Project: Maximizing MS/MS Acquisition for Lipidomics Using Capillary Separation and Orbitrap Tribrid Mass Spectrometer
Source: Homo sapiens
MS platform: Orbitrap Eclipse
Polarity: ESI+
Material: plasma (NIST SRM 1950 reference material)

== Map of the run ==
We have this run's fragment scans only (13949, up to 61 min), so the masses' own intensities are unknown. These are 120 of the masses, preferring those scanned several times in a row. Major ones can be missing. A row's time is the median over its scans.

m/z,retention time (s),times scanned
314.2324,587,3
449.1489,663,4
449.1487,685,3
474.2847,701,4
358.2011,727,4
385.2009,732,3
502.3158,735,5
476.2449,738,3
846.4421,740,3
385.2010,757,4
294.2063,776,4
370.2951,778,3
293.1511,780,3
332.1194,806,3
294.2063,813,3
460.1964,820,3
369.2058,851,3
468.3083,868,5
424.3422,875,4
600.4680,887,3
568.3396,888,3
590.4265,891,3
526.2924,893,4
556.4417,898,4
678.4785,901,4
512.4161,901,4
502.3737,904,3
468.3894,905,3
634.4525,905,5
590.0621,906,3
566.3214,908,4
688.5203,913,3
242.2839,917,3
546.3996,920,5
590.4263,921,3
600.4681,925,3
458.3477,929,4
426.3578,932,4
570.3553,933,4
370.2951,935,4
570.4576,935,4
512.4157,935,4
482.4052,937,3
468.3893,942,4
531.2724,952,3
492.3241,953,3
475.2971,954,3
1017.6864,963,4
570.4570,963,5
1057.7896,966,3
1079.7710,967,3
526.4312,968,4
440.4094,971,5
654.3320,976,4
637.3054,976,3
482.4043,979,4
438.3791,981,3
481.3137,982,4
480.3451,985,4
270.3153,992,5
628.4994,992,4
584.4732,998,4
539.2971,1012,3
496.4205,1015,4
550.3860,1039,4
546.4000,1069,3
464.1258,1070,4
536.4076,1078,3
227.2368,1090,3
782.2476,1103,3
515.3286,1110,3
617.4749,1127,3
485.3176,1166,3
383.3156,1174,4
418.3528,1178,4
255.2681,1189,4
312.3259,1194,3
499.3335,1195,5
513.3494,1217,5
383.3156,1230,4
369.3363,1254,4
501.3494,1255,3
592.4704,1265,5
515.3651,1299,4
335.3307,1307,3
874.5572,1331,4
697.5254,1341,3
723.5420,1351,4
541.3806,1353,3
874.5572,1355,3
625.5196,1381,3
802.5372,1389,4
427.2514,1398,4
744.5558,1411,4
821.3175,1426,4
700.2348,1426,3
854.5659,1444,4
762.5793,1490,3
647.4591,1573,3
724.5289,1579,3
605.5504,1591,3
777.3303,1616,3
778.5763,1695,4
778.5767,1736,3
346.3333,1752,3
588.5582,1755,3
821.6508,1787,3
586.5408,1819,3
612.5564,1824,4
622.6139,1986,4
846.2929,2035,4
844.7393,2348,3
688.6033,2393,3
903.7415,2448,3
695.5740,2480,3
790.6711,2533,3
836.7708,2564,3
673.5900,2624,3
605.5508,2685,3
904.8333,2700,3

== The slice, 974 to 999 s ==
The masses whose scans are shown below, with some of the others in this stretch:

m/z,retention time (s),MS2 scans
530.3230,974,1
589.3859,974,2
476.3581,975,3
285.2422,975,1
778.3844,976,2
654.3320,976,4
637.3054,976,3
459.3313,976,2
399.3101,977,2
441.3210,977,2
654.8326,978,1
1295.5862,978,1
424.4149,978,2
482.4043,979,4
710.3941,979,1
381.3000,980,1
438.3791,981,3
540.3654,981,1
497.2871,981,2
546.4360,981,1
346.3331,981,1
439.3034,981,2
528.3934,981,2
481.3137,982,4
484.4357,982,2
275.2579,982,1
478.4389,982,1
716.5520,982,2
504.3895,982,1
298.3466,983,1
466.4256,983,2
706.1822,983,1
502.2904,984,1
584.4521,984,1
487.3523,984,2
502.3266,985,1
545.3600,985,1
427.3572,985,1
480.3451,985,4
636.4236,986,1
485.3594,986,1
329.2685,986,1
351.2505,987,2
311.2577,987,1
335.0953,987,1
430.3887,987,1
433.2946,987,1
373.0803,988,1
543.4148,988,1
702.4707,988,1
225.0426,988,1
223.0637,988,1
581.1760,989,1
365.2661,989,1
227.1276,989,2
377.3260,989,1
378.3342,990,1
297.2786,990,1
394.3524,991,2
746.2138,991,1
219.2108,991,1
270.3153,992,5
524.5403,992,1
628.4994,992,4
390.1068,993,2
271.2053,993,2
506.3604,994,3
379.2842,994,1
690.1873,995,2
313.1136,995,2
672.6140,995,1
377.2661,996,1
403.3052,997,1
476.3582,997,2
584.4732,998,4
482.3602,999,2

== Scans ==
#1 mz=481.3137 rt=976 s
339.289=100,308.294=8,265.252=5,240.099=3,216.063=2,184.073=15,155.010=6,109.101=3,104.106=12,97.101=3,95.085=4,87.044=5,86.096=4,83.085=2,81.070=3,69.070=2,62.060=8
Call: Low-mass fragments fit 104.106 C5H14NO+, 62.060 C2H8NO+. No confident formula. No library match.

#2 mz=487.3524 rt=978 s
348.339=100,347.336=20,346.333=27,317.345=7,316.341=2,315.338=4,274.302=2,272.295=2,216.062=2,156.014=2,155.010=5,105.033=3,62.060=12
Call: Mass differences fit C2H8NO4P to 346.333. Low-mass fragments fit 62.060 C2H8NO+. No confident formula. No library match.

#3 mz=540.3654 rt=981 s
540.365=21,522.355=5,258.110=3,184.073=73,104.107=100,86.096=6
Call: Likely formula C26H54NO8P ([M+H]+, ion C26H55NO8P+). Likely class: Glycerophospholipids.
Peak assignments: m/z 86.096 C5H12N+ | m/z 104.107 C5H14NO+ | m/z 184.073 C5H15NO4P+ | m/z 522.355 C26H53NO7P+ (H2O lost) | m/z 540.365 C26H55NO8P+ (precursor)

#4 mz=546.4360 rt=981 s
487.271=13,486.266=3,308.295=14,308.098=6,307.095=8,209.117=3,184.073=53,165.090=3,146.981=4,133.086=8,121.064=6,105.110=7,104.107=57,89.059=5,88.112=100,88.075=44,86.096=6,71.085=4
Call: Low-mass fragments fit 133.086 C6H13O3+, 121.064 C8H9O+, 104.107 C5H14NO+, 89.059 C4H9O2+, 88.112 C5H14N+, 88.075 C4H10NO+, 86.096 C5H12N+. No confident formula. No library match.

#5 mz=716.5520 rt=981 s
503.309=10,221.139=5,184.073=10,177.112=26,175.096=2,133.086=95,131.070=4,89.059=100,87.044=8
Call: Likely formula C36H74O12 ([M+NH4]+, ion C36H78NO12+). Likely class: Organooxygen compounds.
Chance of each structure for C36H74O12 [M+NH4]+: CCCCCCCCCCCCCCOCCOCCOCCOCCOCCOCCOCCOCCOCCOCCOCCO: 46% | not listed: 54%
Peak assignments: m/z 87.044 C4H7O2+ | m/z 89.059 C4H9O2+ | m/z 131.070 C6H11O3+ | m/z 133.086 C6H13O3+ | m/z 177.112 C8H17O4+ | m/z 221.139 C10H21O5+

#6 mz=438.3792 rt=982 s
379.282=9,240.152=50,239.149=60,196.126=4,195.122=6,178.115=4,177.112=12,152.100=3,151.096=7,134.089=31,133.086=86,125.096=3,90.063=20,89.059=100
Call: Likely formula C23H48O6 ([M+NH4]+, ion C23H52NO6+).
Chance of each structure for C23H48O6 [M+NH4]+: 2-[2-[2-[2-(2-tridecoxyethoxy)ethoxy]ethoxy]ethoxy]ethanol, CCCCCCCCCCCCCOCCOCCOCCOCCOCCO: 13% | CCCCCCCCCCCC(C)OCCOCCOCCOCCOCCO (in silico): 8% | CCCCCCCC(CCCCC)OCCOCCOCCOCCOCCO: 3% | not listed: 76%
Peak assignments: m/z 151.096 C6H15O4+ | m/z 195.122 C8H19O5+ | m/z 239.149 C10H23O6+

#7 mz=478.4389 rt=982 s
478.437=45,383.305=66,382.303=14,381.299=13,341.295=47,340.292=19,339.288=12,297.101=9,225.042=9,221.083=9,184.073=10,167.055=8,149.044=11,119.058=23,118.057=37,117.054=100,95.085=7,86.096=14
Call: Low-mass fragments fit 149.044 C5H9O5+, 117.054 C5H9O3+, 95.085 C7H11+, 86.096 C5H12N+. No confident formula. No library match.

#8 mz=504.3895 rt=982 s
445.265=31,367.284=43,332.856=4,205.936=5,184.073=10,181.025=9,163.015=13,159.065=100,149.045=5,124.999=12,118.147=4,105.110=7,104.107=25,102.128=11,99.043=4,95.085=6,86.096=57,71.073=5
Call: Low-mass fragments fit 159.065 C7H11O4+, 104.107 C5H14NO+, 102.128 C6H16N+, 95.085 C7H11+, 86.096 C5H12N+. Candidate ion formulas, none certain: C27H54NO7+, score 0.37. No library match.

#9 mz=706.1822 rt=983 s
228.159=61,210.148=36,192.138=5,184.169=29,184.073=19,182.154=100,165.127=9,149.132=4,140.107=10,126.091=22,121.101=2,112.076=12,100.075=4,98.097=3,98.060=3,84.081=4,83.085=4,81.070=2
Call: Candidate ion formulas, none certain: C28H36NO20+, score 0.85. Under C28H36NO20+: assigned ions: 228.159 C12H22NO3+, 210.148 C12H20NO2+, 192.138 C12H18NO+, 184.169 C11H22NO+, 182.154 C11H20NO+, 165.127 C11H17O+, 149.132 C11H17+, 83.085 C6H11+. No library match.

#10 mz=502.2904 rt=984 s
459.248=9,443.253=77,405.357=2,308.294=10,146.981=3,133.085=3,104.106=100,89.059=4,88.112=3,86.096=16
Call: Probably LPE 18:1, C23H46NO7P, as [M+Na]+.
Peak assignments: m/z 86.096 C5H12N+ | m/z 89.059 C4H9O2+ | m/z 104.106 C5H14NO+ | m/z 308.294 C20H38NO+ | m/z 443.253 C21H41NaO6P+ (C2H5NO lost) | m/z 459.248 C21H41NaO7P+ (C2H5N lost)

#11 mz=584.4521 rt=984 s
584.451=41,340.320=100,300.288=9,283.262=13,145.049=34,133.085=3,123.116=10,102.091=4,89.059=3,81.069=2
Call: Likely formula C33H61NO7 ([M+H]+, ion C33H62NO7+).
Chance of each structure for C33H61NO7 [M+H]+: CCCCCCCCCCCCCCCC(=O)OCCN1C(C)(C)CC(OC(=O)CCC(=O)OCCO)CC1(C)C (in silico): 19% | not listed: 81%
Peak assignments: m/z 123.116 C9H15+ | m/z 145.049 C6H9O4+ | m/z 283.262 C18H35O2+ | m/z 300.288 C18H38NO2+ | m/z 340.320 C21H42NO2+ | m/z 584.451 C33H62NO7+ (precursor)

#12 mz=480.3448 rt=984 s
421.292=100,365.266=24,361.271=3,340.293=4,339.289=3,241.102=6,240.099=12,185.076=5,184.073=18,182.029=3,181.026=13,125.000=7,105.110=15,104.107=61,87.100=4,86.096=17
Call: Composition C24H51NO6P+; not identified further.

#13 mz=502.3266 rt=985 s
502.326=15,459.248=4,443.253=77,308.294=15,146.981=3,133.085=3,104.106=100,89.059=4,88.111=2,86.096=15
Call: Likely formula C24H50NO6P ([M+Na]+, ion C24H50NNaO6P+).
Peak assignments: m/z 86.096 C5H12N+ | m/z 104.106 C5H14NO+ | m/z 308.294 C20H38NO+ | m/z 443.253 C21H41NaO6P+ (C3H9N lost) | m/z 502.326 C24H50NNaO6P+ (precursor)

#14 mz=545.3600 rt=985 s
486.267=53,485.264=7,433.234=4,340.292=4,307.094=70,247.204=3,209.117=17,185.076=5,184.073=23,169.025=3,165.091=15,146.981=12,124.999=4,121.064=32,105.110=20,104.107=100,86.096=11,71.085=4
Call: Low-mass fragments fit 165.091 C10H13O2+, 121.064 C8H9O+, 104.107 C5H14NO+, 86.096 C5H12N+. No confident formula. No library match.

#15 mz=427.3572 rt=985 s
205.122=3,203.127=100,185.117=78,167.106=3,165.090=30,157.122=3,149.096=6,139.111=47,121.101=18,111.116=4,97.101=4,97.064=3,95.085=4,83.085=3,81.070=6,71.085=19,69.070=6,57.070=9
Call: Low-mass fragments fit 149.096 C10H13O+, 139.111 C9H15O+, 121.101 C9H13+, 81.070 C6H9+, 71.085 C5H11+, 69.070 C5H9+, 57.070 C4H9+. No confident formula. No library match.

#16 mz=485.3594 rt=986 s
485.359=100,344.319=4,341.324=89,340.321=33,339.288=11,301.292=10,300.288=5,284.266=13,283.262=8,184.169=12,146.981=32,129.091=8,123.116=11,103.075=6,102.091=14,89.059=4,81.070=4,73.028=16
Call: Low-mass fragments fit 129.091 C7H13O2+, 123.116 C9H15+, 103.075 C5H11O2+, 102.091 C5H12NO+, 73.028 C3H5O2+. No confident formula. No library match.

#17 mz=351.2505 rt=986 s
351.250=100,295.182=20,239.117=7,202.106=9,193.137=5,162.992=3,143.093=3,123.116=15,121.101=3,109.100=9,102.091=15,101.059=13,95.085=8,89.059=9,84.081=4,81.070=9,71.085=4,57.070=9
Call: Low-mass fragments fit 143.093 C5H11N4O+, 123.116 C9H15+, 121.101 C9H13+, 109.100 C8H13+, 102.091 C5H12NO+, 101.059 C5H9O2+, 95.085 C7H11+, 89.059 C4H9O2+, 84.081 C5H10N+, 81.070 C6H9+, 71.085 C5H11+, 57.070 C4H9+. No confident formula. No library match.

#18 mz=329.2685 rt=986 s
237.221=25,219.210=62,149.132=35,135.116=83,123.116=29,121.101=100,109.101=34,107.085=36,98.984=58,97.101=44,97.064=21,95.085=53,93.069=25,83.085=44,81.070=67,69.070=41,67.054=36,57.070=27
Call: [M+H]+ of MG 16:1, C19H36O4.
Peak assignments: m/z 57.070 C4H9+ | m/z 67.054 C5H7+ | m/z 69.070 C5H9+ | m/z 81.070 C6H9+ | m/z 83.085 C6H11+ | m/z 93.069 C7H9+ | m/z 95.085 C7H11+ | m/z 97.064 C6H9O+ | m/z 97.101 C7H13+ | m/z 107.085 C8H11+ | m/z 109.101 C8H13+ | m/z 121.101 C9H13+ | m/z 123.116 C9H15+ | m/z 135.116 C10H15+ | m/z 149.132 C11H17+ | m/z 219.210 C16H27+ | m/z 237.221 C16H29O+ (C3H8O3 lost)

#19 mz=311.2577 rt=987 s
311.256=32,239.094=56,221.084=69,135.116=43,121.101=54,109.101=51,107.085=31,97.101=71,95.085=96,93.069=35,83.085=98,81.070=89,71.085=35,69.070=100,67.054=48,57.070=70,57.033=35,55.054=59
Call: Appears at about the same time as scan 18, and the two masses fit one molecule, C19H36O4, as [M+H]+ there and [M+H-H2O]+ here. That would make the ion C19H35O3+.
Peak assignments: m/z 55.054 C4H7+ | m/z 57.033 C3H5O+ | m/z 57.070 C4H9+ | m/z 67.054 C5H7+ | m/z 69.070 C5H9+ | m/z 71.085 C5H11+ | m/z 81.070 C6H9+ | m/z 83.085 C6H11+ | m/z 93.069 C7H9+ | m/z 95.085 C7H11+ | m/z 97.101 C7H13+ | m/z 107.085 C8H11+ | m/z 109.101 C8H13+ | m/z 121.101 C9H13+ | m/z 135.116 C10H15+ | m/z 311.256 C19H35O3+ (precursor)

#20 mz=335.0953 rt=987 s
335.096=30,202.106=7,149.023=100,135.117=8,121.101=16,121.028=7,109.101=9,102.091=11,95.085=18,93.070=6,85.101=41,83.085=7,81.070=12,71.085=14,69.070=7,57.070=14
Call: Low-mass fragments fit 135.117 C10H15+, 121.101 C9H13+, 109.101 C8H13+, 102.091 C5H12NO+, 95.085 C7H11+, 93.070 C7H9+, 85.101 C6H13+, 83.085 C6H11+, 81.070 C6H9+, 71.085 C5H11+, 69.070 C5H9+, 57.070 C4H9+. Candidate ion formulas, none certain: C17H17ClFN2O2+, score 0.09. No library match.

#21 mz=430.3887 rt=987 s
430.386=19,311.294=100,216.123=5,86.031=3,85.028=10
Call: Best ion formula, uncertain: C25H52NO4+.
Chance of each structure for C25H52NO4 [M]+: bis(2-hydroxyethyl)-methyl-(2-octadecanoyloxyethyl)azanium, CCCCCCCCCCCCCCCCCC(=O)OCC[N+](C)(CCO)CCO: 45% | not listed: 55%
Peak assignments: m/z 85.028 C4H5O2+ | m/z 311.294 C20H39O2+ | m/z 430.386 C25H52NO4+ (precursor)

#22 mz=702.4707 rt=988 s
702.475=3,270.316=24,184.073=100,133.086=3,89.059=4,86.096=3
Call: Best ion formula, uncertain: C37H69NO9P+.
Peak assignments: m/z 184.073 C5H15NO4P+ | m/z 702.475 C37H69NO9P+ (precursor)

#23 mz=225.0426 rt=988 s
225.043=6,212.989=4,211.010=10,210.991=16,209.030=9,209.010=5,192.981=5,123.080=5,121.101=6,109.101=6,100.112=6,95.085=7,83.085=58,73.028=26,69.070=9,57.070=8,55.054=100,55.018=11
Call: Low-mass fragments fit 83.085 C6H11+, 73.028 C3H5O2+, 69.070 C5H9+, 57.070 C4H9+, 55.054 C4H7+, 55.018 C3H3O+. Candidate ion formulas, none certain: C7H13O6S+, score 0.41. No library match.

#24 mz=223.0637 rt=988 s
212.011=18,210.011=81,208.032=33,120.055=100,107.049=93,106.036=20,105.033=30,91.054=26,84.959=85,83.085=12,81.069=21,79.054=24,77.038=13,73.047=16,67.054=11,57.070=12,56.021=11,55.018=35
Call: Low-mass fragments fit 120.055 C6H6N3+, 107.049 C7H7O+, 91.054 C7H7+, 83.085 C6H11+, 81.069 C6H9+, 79.054 C6H7+, 77.038 C6H5+, 67.054 C5H7+, 57.070 C4H9+, 55.018 C3H3O+. No confident formula. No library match.

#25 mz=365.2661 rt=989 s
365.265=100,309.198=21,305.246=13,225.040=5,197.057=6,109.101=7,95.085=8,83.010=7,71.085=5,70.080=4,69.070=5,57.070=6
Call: Composition C20H38NaO4+; not identified further. This ion alone may not settle the call.
Peak assignments: m/z 57.070 C4H9+ | m/z 69.070 C5H9+ | m/z 71.085 C5H11+ | m/z 83.010 C2H4NaO2+ | m/z 95.085 C7H11+ | m/z 109.101 C8H13+ | m/z 305.246 C20H33O2+ | m/z 365.265 C20H38NaO4+ (precursor)

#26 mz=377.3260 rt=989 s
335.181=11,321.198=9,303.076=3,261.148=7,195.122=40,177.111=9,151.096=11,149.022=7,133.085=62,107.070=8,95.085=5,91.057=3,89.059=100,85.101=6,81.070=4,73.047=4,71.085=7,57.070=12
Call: [M+H]+ of C21H44O5; a weak lead is 2-[2-[2-(2-tridecoxyethoxy)ethoxy]ethoxy]ethanol, CCCCCCCCCCCCCOCCOCCOCCOCCO or something close to it.
Peak assignments: m/z 57.070 C4H9+ | m/z 71.085 C5H11+ | m/z 85.101 C6H13+ | m/z 95.085 C7H11+ | m/z 107.070 C4H11O3+ | m/z 151.096 C6H15O4+ | m/z 195.122 C8H19O5+

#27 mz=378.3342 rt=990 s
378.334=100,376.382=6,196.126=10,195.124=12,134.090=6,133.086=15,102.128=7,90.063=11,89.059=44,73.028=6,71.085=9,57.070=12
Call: Best ion formula, uncertain: C22H45NNaO2+. This ion alone may not settle the call.
Peak assignments: m/z 57.070 C4H9+ | m/z 71.085 C5H11+ | m/z 73.028 C3H5O2+ | m/z 102.128 C6H16N+ | m/z 378.334 C22H45NNaO2+ (precursor)

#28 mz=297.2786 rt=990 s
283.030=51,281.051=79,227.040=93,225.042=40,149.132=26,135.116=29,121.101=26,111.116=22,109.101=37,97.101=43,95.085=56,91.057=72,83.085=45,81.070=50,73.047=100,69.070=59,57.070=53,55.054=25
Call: Composition C19H37O2+; not identified further.
Peak assignments: m/z 55.054 C4H7+ | m/z 57.070 C4H9+ | m/z 69.070 C5H9+ | m/z 81.070 C6H9+ | m/z 83.085 C6H11+ | m/z 95.085 C7H11+ | m/z 97.101 C7H13+ | m/z 109.101 C8H13+ | m/z 111.116 C8H15+ | m/z 121.101 C9H13+ | m/z 135.116 C10H15+ | m/z 149.132 C11H17+

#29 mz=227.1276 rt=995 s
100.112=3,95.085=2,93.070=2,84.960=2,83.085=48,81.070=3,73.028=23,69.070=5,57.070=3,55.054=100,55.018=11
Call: Composition C12H19O4+; not identified further.
Peak assignments: m/z 55.018 C3H3O+ | m/z 55.054 C4H7+ | m/z 69.070 C5H9+ | m/z 73.028 C3H5O2+ | m/z 83.085 C6H11+

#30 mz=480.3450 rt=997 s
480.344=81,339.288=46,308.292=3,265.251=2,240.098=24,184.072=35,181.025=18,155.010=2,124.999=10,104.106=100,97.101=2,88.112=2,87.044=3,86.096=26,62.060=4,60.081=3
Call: This mass peaks at the same time as that of scan 13, and together they fit one molecule, C24H50NO6P, as [M+Na]+ there and [M+H]+ here. That would make the ion C24H51NO6P+.
Peak assignments: m/z 86.096 C5H12N+ | m/z 104.106 C5H14NO+ | m/z 124.999 C2H6O4P+ | m/z 181.025 C5H10O5P+ | m/z 184.072 C5H15NO4P+ | m/z 240.098 C8H19NO5P+ | m/z 339.288 C21H39O3+ | m/z 480.344 C24H51NO6P+ (precursor)

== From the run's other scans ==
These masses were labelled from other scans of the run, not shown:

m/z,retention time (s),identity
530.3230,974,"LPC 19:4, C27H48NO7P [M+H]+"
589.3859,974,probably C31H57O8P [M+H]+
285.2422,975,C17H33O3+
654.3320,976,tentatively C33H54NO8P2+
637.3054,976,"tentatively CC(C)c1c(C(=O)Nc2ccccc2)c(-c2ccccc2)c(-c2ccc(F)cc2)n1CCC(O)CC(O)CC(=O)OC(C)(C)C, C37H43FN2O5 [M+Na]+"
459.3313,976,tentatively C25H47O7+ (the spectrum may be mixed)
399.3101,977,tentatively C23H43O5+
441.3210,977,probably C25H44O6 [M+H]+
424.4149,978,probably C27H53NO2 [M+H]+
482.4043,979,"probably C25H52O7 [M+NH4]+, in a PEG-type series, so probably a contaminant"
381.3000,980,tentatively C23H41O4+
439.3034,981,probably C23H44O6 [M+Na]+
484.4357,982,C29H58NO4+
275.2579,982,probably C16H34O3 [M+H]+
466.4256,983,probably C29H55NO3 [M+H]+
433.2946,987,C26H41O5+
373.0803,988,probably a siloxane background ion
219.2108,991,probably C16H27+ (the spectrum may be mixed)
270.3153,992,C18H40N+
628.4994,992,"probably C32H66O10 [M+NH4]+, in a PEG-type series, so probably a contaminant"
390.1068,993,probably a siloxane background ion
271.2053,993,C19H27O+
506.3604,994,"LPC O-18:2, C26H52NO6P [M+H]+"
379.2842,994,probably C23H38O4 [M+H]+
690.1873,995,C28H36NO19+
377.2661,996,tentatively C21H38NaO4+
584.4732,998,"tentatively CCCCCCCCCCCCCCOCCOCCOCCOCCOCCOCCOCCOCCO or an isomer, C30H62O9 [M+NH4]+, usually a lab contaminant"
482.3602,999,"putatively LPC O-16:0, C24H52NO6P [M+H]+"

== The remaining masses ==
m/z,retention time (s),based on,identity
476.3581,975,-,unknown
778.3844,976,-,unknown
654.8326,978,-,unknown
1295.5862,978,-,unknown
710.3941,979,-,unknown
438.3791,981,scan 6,"probably C23H48O6 [M+NH4]+, in a PEG-type series, so probably a contaminant"
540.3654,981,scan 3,probably C26H54NO8P [M+H]+
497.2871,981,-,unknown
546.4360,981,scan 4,unknown
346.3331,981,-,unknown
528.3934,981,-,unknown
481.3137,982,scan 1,unknown
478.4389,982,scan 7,unknown
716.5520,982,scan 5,probably C36H74O12 [M+NH4]+
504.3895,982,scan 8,unknown
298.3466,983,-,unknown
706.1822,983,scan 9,unknown
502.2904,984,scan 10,"likely LPE 18:1, C23H46NO7P [M+Na]+"
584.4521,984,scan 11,probably C33H61NO7 [M+H]+
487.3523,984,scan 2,unknown
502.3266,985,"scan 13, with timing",probably [M+Na]+ of the molecule that gives 480.3451 (C24H50NO6P)
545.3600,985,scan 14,unknown
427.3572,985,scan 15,unknown
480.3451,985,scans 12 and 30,probably C24H50NO6P [M+H]+
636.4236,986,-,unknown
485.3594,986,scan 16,unknown
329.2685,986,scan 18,"MG 16:1, C19H36O4 [M+H]+"
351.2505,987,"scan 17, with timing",probably [M+Na]+ of the molecule that gives 329.2685 (MG 16:1)
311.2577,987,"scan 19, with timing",probably [M+H-H2O]+ of the molecule that gives 329.2685 (MG 16:1)
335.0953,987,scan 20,unknown
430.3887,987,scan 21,tentatively C25H52NO4+
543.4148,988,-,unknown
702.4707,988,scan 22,tentatively C37H69NO9P+
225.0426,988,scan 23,unknown
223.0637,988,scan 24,unknown
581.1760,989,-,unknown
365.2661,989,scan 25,probably C20H38NaO4+
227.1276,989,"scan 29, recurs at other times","C12H19O4+ (perhaps background, or a peak's tail)"
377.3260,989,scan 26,"tentatively 2-[2-[2-(2-tridecoxyethoxy)ethoxy]ethoxy]ethanol or an isomer, C21H44O5 [M+H]+, usually a lab contaminant"
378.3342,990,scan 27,tentatively C22H45NNaO2+
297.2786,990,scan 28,C19H37O2+
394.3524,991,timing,"probably [M+NH4]+ of the molecule that gives 377.3260 (C21H44O5), usually a lab contaminant"
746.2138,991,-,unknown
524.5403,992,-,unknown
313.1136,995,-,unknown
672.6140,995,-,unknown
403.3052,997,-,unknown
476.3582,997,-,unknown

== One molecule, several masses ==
- At 985 s, 2 masses probably come from one molecule, C24H50NO6P: 480.3451 [M+H]+ and 502.3266 [M+Na]+.
- At 986 s, 3 masses probably come from one molecule, MG 16:1 (C19H36O4): 329.2685 [M+H]+, 351.2505 [M+Na]+ and 311.2577 [M+H-H2O]+.
- At 989 s, 2 masses probably come from one molecule, tentatively 2-[2-[2-(2-tridecoxyethoxy)ethoxy]ethoxy]ethanol or an isomer (C21H44O5), usually a lab contaminant: 377.3260 [M+H]+ and 394.3524 [M+NH4]+.